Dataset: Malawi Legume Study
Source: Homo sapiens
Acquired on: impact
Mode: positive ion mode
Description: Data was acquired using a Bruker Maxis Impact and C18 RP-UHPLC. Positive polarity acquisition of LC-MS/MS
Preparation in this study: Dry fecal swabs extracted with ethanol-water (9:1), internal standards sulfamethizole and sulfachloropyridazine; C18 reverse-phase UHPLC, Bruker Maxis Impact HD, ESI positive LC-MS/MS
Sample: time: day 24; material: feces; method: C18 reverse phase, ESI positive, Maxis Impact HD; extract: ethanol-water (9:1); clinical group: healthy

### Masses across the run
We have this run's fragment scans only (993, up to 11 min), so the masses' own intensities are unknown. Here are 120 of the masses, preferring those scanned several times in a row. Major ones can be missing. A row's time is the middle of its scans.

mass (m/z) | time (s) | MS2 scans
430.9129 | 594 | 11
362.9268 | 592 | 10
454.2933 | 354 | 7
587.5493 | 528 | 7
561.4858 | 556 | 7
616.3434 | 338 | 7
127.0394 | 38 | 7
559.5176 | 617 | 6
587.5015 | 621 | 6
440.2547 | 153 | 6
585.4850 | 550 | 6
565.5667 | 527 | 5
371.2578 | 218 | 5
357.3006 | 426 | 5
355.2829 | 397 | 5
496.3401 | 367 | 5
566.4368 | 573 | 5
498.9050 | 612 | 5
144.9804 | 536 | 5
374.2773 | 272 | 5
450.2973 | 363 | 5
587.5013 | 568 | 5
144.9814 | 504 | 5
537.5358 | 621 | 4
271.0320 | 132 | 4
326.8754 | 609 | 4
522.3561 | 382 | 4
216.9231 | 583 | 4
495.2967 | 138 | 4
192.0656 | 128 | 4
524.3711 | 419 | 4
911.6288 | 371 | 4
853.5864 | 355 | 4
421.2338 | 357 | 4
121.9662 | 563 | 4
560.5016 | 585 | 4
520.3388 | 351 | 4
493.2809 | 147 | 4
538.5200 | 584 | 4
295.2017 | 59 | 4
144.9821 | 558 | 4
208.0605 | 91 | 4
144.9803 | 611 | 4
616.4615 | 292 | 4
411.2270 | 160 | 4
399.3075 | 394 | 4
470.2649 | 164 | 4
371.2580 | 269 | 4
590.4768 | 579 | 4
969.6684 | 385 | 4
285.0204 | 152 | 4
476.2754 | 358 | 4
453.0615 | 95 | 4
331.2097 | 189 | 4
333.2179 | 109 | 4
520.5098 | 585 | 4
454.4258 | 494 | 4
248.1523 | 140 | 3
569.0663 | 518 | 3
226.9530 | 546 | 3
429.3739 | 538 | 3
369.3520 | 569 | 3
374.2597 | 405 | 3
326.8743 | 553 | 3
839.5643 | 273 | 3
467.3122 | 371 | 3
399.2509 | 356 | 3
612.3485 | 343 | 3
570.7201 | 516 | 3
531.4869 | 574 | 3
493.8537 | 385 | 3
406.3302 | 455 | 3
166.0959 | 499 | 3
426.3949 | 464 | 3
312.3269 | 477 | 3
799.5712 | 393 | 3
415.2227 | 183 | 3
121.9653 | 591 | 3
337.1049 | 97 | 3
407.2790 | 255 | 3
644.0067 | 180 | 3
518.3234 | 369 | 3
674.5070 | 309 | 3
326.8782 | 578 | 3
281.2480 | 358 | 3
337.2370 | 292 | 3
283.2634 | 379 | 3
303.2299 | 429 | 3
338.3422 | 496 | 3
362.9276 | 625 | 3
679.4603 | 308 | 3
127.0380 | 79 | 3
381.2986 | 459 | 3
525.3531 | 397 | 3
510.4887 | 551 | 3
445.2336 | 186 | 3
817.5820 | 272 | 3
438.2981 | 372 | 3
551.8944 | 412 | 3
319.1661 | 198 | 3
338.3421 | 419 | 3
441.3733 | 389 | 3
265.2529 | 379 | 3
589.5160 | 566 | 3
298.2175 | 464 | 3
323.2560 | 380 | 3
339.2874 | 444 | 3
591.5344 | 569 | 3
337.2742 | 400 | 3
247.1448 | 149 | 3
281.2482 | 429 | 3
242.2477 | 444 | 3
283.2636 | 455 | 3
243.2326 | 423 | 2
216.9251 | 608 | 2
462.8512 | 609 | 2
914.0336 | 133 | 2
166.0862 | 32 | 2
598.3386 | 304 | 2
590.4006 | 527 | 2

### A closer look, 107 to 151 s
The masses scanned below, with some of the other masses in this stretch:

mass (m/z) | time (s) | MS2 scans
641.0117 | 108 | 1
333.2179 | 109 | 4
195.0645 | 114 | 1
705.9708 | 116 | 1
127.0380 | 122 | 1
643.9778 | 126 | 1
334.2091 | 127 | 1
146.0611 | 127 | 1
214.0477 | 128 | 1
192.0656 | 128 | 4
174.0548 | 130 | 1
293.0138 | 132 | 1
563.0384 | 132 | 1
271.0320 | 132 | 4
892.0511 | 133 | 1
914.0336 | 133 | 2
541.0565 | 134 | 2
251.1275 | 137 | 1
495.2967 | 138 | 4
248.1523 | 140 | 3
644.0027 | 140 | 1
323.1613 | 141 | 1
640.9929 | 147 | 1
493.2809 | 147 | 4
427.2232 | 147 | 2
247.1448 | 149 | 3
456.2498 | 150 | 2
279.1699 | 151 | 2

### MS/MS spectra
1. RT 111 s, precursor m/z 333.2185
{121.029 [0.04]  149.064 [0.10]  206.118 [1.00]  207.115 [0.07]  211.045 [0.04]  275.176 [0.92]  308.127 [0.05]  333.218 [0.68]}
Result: Candidate ion formulas, none certain: C19H29N2O3+ 0.24.

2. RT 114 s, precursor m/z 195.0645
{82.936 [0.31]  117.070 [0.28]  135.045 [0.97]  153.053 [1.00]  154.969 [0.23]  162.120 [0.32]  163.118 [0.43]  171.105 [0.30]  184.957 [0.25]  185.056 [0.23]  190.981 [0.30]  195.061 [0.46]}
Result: Losses from the precursor: C2H2O to 153.053. Composition C10H11O4+; not identified further. A better scan would help confirm this.

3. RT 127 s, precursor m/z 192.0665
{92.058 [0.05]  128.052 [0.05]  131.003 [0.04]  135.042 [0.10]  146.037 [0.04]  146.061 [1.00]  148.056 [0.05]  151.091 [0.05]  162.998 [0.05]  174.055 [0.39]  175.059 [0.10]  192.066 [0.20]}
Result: Losses from the precursor: H2O to 174.055, CH2O2 to 146.061. [M+H]+ of C10H9NO3; best candidate, uncertain: (2-oxo-2,3-dihydro-1H-indol-3-yl)acetic acid, O=C(O)CC1C(O)=Nc2ccccc21. A better scan would help confirm this. (p = 0.56).
Structure candidates for C10H9NO3 [M+H]+, most likely first:
  0.56 (2-oxo-2,3-dihydro-1H-indol-3-yl)acetic acid, O=C(O)CC1C(O)=Nc2ccccc21
  0.04 5-hydroxyindole-3-acetic acid, O=C(O)Cc1c[nH]c2ccc(O)cc12
  0.40 not listed

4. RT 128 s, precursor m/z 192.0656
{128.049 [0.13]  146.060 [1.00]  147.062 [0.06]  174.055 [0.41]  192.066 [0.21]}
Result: Losses from the precursor: H2O to 174.055, CH2O2 to 146.060, CH2O2 + H2O to 128.049. Fragment formulas: 174.055 C10H8NO2+, 146.060 C9H8NO+, 128.049 C9H6N+. [M+H]+ of C10H9NO3, probably (2-oxo-2,3-dihydro-1H-indol-3-yl)acetic acid, O=C(O)CC1C(O)=Nc2ccccc21. (p = 0.78). Class: Indoles and derivatives.
Structure candidates for C10H9NO3 [M+H]+, most likely first:
  0.78 (2-oxo-2,3-dihydro-1H-indol-3-yl)acetic acid, O=C(O)CC1C(O)=Nc2ccccc21
  0.03 4-hydroxy-1,2-dihydroquinoline-2-carboxylic acid, O=C(O)C1C=C(O)c2ccccc2N1
  0.19 not listed

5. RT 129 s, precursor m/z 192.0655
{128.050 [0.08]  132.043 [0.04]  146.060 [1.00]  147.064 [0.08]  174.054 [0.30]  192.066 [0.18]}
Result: Losses from the precursor: H2O to 174.054, CH2O2 to 146.060. Fragments: 174.054 C10H8NO2+, 146.060 C9H8NO+. [M+H]+ of C10H9NO3, probably (2-oxo-2,3-dihydro-1H-indol-3-yl)acetic acid, O=C(O)CC1C(O)=Nc2ccccc21. (p = 0.78).
Structure candidates for C10H9NO3 [M+H]+, most likely first:
  0.78 (2-oxo-2,3-dihydro-1H-indol-3-yl)acetic acid, O=C(O)CC1C(O)=Nc2ccccc21
  0.03 4-hydroxy-1,2-dihydroquinoline-2-carboxylic acid, O=C(O)C1C=C(O)c2ccccc2N1
  0.19 not listed

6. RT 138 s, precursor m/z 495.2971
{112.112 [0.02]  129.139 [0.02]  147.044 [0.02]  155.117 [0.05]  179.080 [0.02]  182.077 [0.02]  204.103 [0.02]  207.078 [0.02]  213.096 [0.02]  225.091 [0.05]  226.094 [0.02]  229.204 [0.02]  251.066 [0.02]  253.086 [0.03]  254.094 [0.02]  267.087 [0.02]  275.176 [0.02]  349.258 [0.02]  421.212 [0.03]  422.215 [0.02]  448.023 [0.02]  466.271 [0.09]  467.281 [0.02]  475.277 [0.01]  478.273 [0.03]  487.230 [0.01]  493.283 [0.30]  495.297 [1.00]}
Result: Peaks explained: 478.273 C28H36N3O4+, 466.271 C27H36N3O4+, 421.212 C25H29N2O4+, 253.086 C16H13O3+, 225.091 C15H13O2+, 155.117 C8H15N2O+. Likely formula C28H38N4O4 ([M+H]+, ion C28H39N4O4+).

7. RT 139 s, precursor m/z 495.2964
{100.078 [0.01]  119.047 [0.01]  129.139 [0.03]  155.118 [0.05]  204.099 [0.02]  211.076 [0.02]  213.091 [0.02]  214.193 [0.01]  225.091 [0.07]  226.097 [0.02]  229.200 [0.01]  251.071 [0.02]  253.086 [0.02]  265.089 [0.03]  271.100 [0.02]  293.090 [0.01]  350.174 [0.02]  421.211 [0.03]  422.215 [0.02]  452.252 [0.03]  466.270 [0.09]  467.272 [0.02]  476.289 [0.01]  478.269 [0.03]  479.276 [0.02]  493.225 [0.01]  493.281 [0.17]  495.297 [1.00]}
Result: Losses from the precursor: NH3 to 478.269. Assigned product ions: 466.270 C27H36N3O4+, 225.091 C15H13O2+, 155.118 C8H15N2O+. Likely formula C28H38N4O4 ([M+H]+, ion C28H39N4O4+). (p = 0.96). Class: Macrolactams.
Structure candidates for C28H38N4O4 [M+H]+, most likely first:
  0.09 O=C1CC(c2ccc(O)cc2)NCCCNCCCCN(C(=O)C=Cc2ccc(O)cc2)CCCN1
  0.09 O=C1CC2NCCCNCCCCN(CCCN1)C(=O)CCc1ccc(O)c(c1)Oc1ccc2cc1 (in silico)
  0.82 not listed

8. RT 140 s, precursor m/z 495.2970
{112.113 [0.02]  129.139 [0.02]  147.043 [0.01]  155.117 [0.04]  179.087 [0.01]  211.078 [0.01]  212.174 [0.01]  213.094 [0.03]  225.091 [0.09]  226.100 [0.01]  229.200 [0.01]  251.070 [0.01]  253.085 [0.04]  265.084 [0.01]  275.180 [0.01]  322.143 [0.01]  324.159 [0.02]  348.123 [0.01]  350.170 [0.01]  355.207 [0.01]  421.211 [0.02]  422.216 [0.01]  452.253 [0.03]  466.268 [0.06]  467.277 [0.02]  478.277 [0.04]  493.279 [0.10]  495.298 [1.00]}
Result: Peaks explained: 466.268 C27H36N3O4+, 225.091 C15H13O2+. Likely formula C28H38N4O4 ([M+H]+, ion C28H39N4O4+). (p = 0.94).
Structure candidates for C28H38N4O4 [M+H]+, most likely first:
  0.08 O=C1CC2NCCCNCCCCN(CCCN1)C(=O)CCc1ccc(O)c(c1)Oc1ccc2cc1 (in silico)
  0.03 O=C1CC2NCCCNCCCCN(CCCN1)C(=O)C(Cc1ccc(O)cc1)c1cc2ccc1O (in silico)
  0.89 not listed

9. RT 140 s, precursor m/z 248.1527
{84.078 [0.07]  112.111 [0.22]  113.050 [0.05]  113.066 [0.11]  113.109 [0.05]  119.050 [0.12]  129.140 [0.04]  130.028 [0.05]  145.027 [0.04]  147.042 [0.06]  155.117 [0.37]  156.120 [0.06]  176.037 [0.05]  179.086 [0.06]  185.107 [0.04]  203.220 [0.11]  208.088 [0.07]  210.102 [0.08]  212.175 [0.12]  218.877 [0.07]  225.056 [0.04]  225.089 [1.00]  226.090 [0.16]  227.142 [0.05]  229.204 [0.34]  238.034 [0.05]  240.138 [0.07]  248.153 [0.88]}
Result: Losses from the precursor: HCl to 212.175. Low-mass fragments fit 112.111 C7H14N+.

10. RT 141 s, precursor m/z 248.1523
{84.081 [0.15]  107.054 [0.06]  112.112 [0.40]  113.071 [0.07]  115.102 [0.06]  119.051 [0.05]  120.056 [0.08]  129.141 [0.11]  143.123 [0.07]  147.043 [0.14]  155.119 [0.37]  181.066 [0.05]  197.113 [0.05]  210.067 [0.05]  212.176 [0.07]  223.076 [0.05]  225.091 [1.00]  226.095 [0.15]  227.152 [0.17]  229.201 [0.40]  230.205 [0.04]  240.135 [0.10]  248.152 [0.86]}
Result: Low-mass fragments fit 155.119 C8H15N2O+, 113.071 C5H9N2O+, 112.112 C7H14N+, 84.081 C5H10N+. Commonly read as 84.081 (lysine or pipecolate immonium), though other structures fit.

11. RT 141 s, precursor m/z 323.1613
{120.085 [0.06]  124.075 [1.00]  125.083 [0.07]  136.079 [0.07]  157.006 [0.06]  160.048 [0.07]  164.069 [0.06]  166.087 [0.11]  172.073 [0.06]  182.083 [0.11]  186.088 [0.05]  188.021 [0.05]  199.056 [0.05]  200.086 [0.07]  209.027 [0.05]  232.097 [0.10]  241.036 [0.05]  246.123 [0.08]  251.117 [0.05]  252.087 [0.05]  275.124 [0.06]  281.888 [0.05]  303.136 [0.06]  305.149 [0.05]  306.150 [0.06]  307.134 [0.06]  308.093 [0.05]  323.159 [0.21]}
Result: Ion formula probably C16H23N2O5+. A better scan would help confirm this. (p = 0.78)

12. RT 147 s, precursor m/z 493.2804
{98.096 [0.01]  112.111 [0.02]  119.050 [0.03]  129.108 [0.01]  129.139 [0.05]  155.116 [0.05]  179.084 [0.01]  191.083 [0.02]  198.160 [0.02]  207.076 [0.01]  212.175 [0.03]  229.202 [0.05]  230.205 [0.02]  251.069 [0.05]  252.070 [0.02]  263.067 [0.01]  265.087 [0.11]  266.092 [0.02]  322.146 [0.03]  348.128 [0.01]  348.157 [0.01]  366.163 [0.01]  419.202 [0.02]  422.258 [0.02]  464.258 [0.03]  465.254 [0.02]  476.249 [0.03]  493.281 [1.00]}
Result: Tentatively O=C1C2c3cc(ccc3OC2c2ccc(O)cc2)C2CC(O)=NCCCN1CCCCNCCCN2 or a related isomer (C28H36N4O4, [M+H]+). A better scan would help confirm this. (p = 0.51).
Structure candidates for C28H36N4O4 [M+H]+, most likely first:
  0.38 O=C1C2c3cc(ccc3OC2c2ccc(O)cc2)C2CC(O)=NCCCN1CCCCNCCCN2
  0.11 O=C1CC2NCCCNCCCCN(CCCN1)C(=O)C1c3c(cccc32)OC1c1ccc(O)cc1
  0.05 O=C1CC2NCCCNCCCCN(CCCN1)C(=O)C=Cc1ccc(O)c(c1)Oc1ccc2cc1
  0.46 not listed

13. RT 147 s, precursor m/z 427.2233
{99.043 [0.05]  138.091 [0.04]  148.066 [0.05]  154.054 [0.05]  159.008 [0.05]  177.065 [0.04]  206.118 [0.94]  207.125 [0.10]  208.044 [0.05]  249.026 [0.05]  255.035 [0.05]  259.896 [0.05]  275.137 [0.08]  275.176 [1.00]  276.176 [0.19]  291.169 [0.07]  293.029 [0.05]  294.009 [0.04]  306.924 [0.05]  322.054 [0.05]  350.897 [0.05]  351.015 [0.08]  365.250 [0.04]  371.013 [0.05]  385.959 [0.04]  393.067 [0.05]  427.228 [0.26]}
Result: Peaks explained: 291.169 C16H23N2O3+, 276.176 C20H22N+, 275.176 C16H23N2O2+, 206.118 C12H16NO2+, 177.065 C9H9N2O2+, 138.091 C8H12NO+. Ion formula probably C24H31N2O5+. (p = 0.57)

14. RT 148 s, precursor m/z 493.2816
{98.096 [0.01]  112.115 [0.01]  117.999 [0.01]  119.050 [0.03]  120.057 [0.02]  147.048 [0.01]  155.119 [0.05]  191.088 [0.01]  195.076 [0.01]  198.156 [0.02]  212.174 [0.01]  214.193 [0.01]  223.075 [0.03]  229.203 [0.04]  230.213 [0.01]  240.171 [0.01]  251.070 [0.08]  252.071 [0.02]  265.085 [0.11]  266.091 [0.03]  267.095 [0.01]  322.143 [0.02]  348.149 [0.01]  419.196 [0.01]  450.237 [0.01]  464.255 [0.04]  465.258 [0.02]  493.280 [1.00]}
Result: Likely formula C28H36N4O4 ([M+H]+, ion C28H37N4O4+). (p = 0.89).
Structure candidates for C28H36N4O4 [M+H]+, most likely first:
  0.27 O=C1C2c3cc(ccc3OC2c2ccc(O)cc2)C2CC(O)=NCCCN1CCCCNCCCN2
  0.15 O=C1CC2NCCCNCCCCN(CCCN1)C(=O)C=Cc1ccc(O)c(c1)Oc1ccc2cc1
  0.14 O=C1CC2NCCCNCCCCN(CCCN1)C(=O)C1c3c(cccc32)OC1c1ccc(O)cc1
  0.44 not listed

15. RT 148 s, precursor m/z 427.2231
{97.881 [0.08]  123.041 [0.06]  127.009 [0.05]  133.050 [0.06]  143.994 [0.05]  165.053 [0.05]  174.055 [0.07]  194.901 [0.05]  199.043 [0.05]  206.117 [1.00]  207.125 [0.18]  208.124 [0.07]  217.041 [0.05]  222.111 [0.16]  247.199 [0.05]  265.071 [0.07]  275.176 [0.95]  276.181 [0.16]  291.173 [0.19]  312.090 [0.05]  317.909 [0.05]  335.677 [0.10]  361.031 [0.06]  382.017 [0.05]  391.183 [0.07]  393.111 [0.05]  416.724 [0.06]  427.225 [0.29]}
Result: Candidate ion formulas, none certain: C24H31N2O5+ 0.35.

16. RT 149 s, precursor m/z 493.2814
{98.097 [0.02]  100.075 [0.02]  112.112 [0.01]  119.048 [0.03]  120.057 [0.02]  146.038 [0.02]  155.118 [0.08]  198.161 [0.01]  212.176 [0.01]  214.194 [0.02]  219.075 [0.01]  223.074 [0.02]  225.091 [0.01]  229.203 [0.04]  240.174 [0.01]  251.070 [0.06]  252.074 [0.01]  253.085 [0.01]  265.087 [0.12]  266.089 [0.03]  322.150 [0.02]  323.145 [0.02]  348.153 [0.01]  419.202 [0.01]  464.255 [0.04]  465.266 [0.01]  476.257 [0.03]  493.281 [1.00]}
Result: Losses from the precursor: NH3 to 476.257. Assigned product ions: 464.255 C27H34N3O4+, 265.087 C17H13O3+, 251.070 C16H11O3+, 229.203 C11H25N4O+, 155.118 C8H15N2O+, 119.048 C8H7O+. Likely formula C28H36N4O4 ([M+H]+, ion C28H37N4O4+). (p = 0.91).
Structure candidates for C28H36N4O4 [M+H]+, most likely first:
  0.27 O=C1C2c3cc(ccc3OC2c2ccc(O)cc2)C2CC(O)=NCCCN1CCCCNCCCN2
  0.15 O=C1CC2NCCCNCCCCN(CCCN1)C(=O)C=Cc1ccc(O)c(c1)Oc1ccc2cc1
  0.14 O=C1CC2NCCCNCCCCN(CCCN1)C(=O)C1c3c(cccc32)OC1c1ccc(O)cc1
  0.44 not listed

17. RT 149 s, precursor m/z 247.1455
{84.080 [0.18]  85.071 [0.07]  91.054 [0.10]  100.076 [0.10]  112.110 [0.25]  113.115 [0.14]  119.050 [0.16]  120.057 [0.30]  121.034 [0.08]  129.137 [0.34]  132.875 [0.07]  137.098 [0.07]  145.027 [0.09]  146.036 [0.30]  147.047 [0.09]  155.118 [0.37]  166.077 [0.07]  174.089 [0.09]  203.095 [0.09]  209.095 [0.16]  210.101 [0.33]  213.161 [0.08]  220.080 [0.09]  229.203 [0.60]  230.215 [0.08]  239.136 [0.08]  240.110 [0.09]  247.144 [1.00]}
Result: Ion formula probably C14H19N2O2+. A better scan would help confirm this.

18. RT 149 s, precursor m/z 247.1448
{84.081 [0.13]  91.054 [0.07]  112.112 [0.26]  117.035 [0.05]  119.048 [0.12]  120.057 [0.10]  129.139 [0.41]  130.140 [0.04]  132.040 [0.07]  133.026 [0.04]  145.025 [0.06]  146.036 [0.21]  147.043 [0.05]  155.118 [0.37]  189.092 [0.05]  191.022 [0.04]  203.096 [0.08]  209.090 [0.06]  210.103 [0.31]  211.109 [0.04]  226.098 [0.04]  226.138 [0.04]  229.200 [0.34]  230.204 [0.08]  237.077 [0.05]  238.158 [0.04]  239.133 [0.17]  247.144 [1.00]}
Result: Ion formula probably C14H19N2O2+. A better scan would help confirm this.

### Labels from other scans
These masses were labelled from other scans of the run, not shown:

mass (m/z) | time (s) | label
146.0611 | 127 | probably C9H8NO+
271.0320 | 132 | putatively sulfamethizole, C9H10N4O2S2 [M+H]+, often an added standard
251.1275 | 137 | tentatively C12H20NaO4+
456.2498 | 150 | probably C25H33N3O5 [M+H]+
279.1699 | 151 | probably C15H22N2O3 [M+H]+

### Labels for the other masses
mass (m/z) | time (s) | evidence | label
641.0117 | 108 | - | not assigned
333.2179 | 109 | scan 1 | not assigned
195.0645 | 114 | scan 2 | probably C10H11O4+
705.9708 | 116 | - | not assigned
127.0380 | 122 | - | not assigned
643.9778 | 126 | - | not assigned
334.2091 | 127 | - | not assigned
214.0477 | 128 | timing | probably [M+Na]+ of the molecule that gives 192.0656 (likely (2-oxo-2,3-dihydro-1H-indol-3-yl)acetic acid)
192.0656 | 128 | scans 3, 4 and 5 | likely (2-oxo-2,3-dihydro-1H-indol-3-yl)acetic acid, C10H9NO3 [M+H]+
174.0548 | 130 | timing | probably [M+H-H2O]+ of the molecule that gives 192.0656 (likely (2-oxo-2,3-dihydro-1H-indol-3-yl)acetic acid)
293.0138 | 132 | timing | probably [M+Na]+ of the molecule that gives 271.0320 (putatively sulfamethizole), often an added standard
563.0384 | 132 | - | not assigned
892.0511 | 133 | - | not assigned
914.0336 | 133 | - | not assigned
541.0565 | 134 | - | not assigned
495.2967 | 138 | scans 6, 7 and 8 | probably C28H38N4O4 [M+H]+
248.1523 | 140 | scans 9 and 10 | not assigned
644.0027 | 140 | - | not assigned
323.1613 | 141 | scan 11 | tentatively C16H23N2O5+
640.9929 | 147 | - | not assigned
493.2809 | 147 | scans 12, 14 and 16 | tentatively O=C1C2c3cc(ccc3OC2c2ccc(O)cc2)C2CC(O)=NCCCN1CCCCNCCCN2 or an isomer, C28H36N4O4 [M+H]+
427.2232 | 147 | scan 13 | tentatively C24H31N2O5+
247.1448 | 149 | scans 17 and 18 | tentatively C14H19N2O2+

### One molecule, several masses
- At 128 s, 3 masses probably come from one molecule, likely (2-oxo-2,3-dihydro-1H-indol-3-yl)acetic acid (C10H9NO3): 192.0656 [M+H]+, 214.0477 [M+Na]+ and 174.0548 [M+H-H2O]+.
- At 132 s, 2 masses probably come from one molecule, putatively sulfamethizole (C9H10N4O2S2), often an added standard: 271.0320 [M+H]+ and 293.0138 [M+Na]+.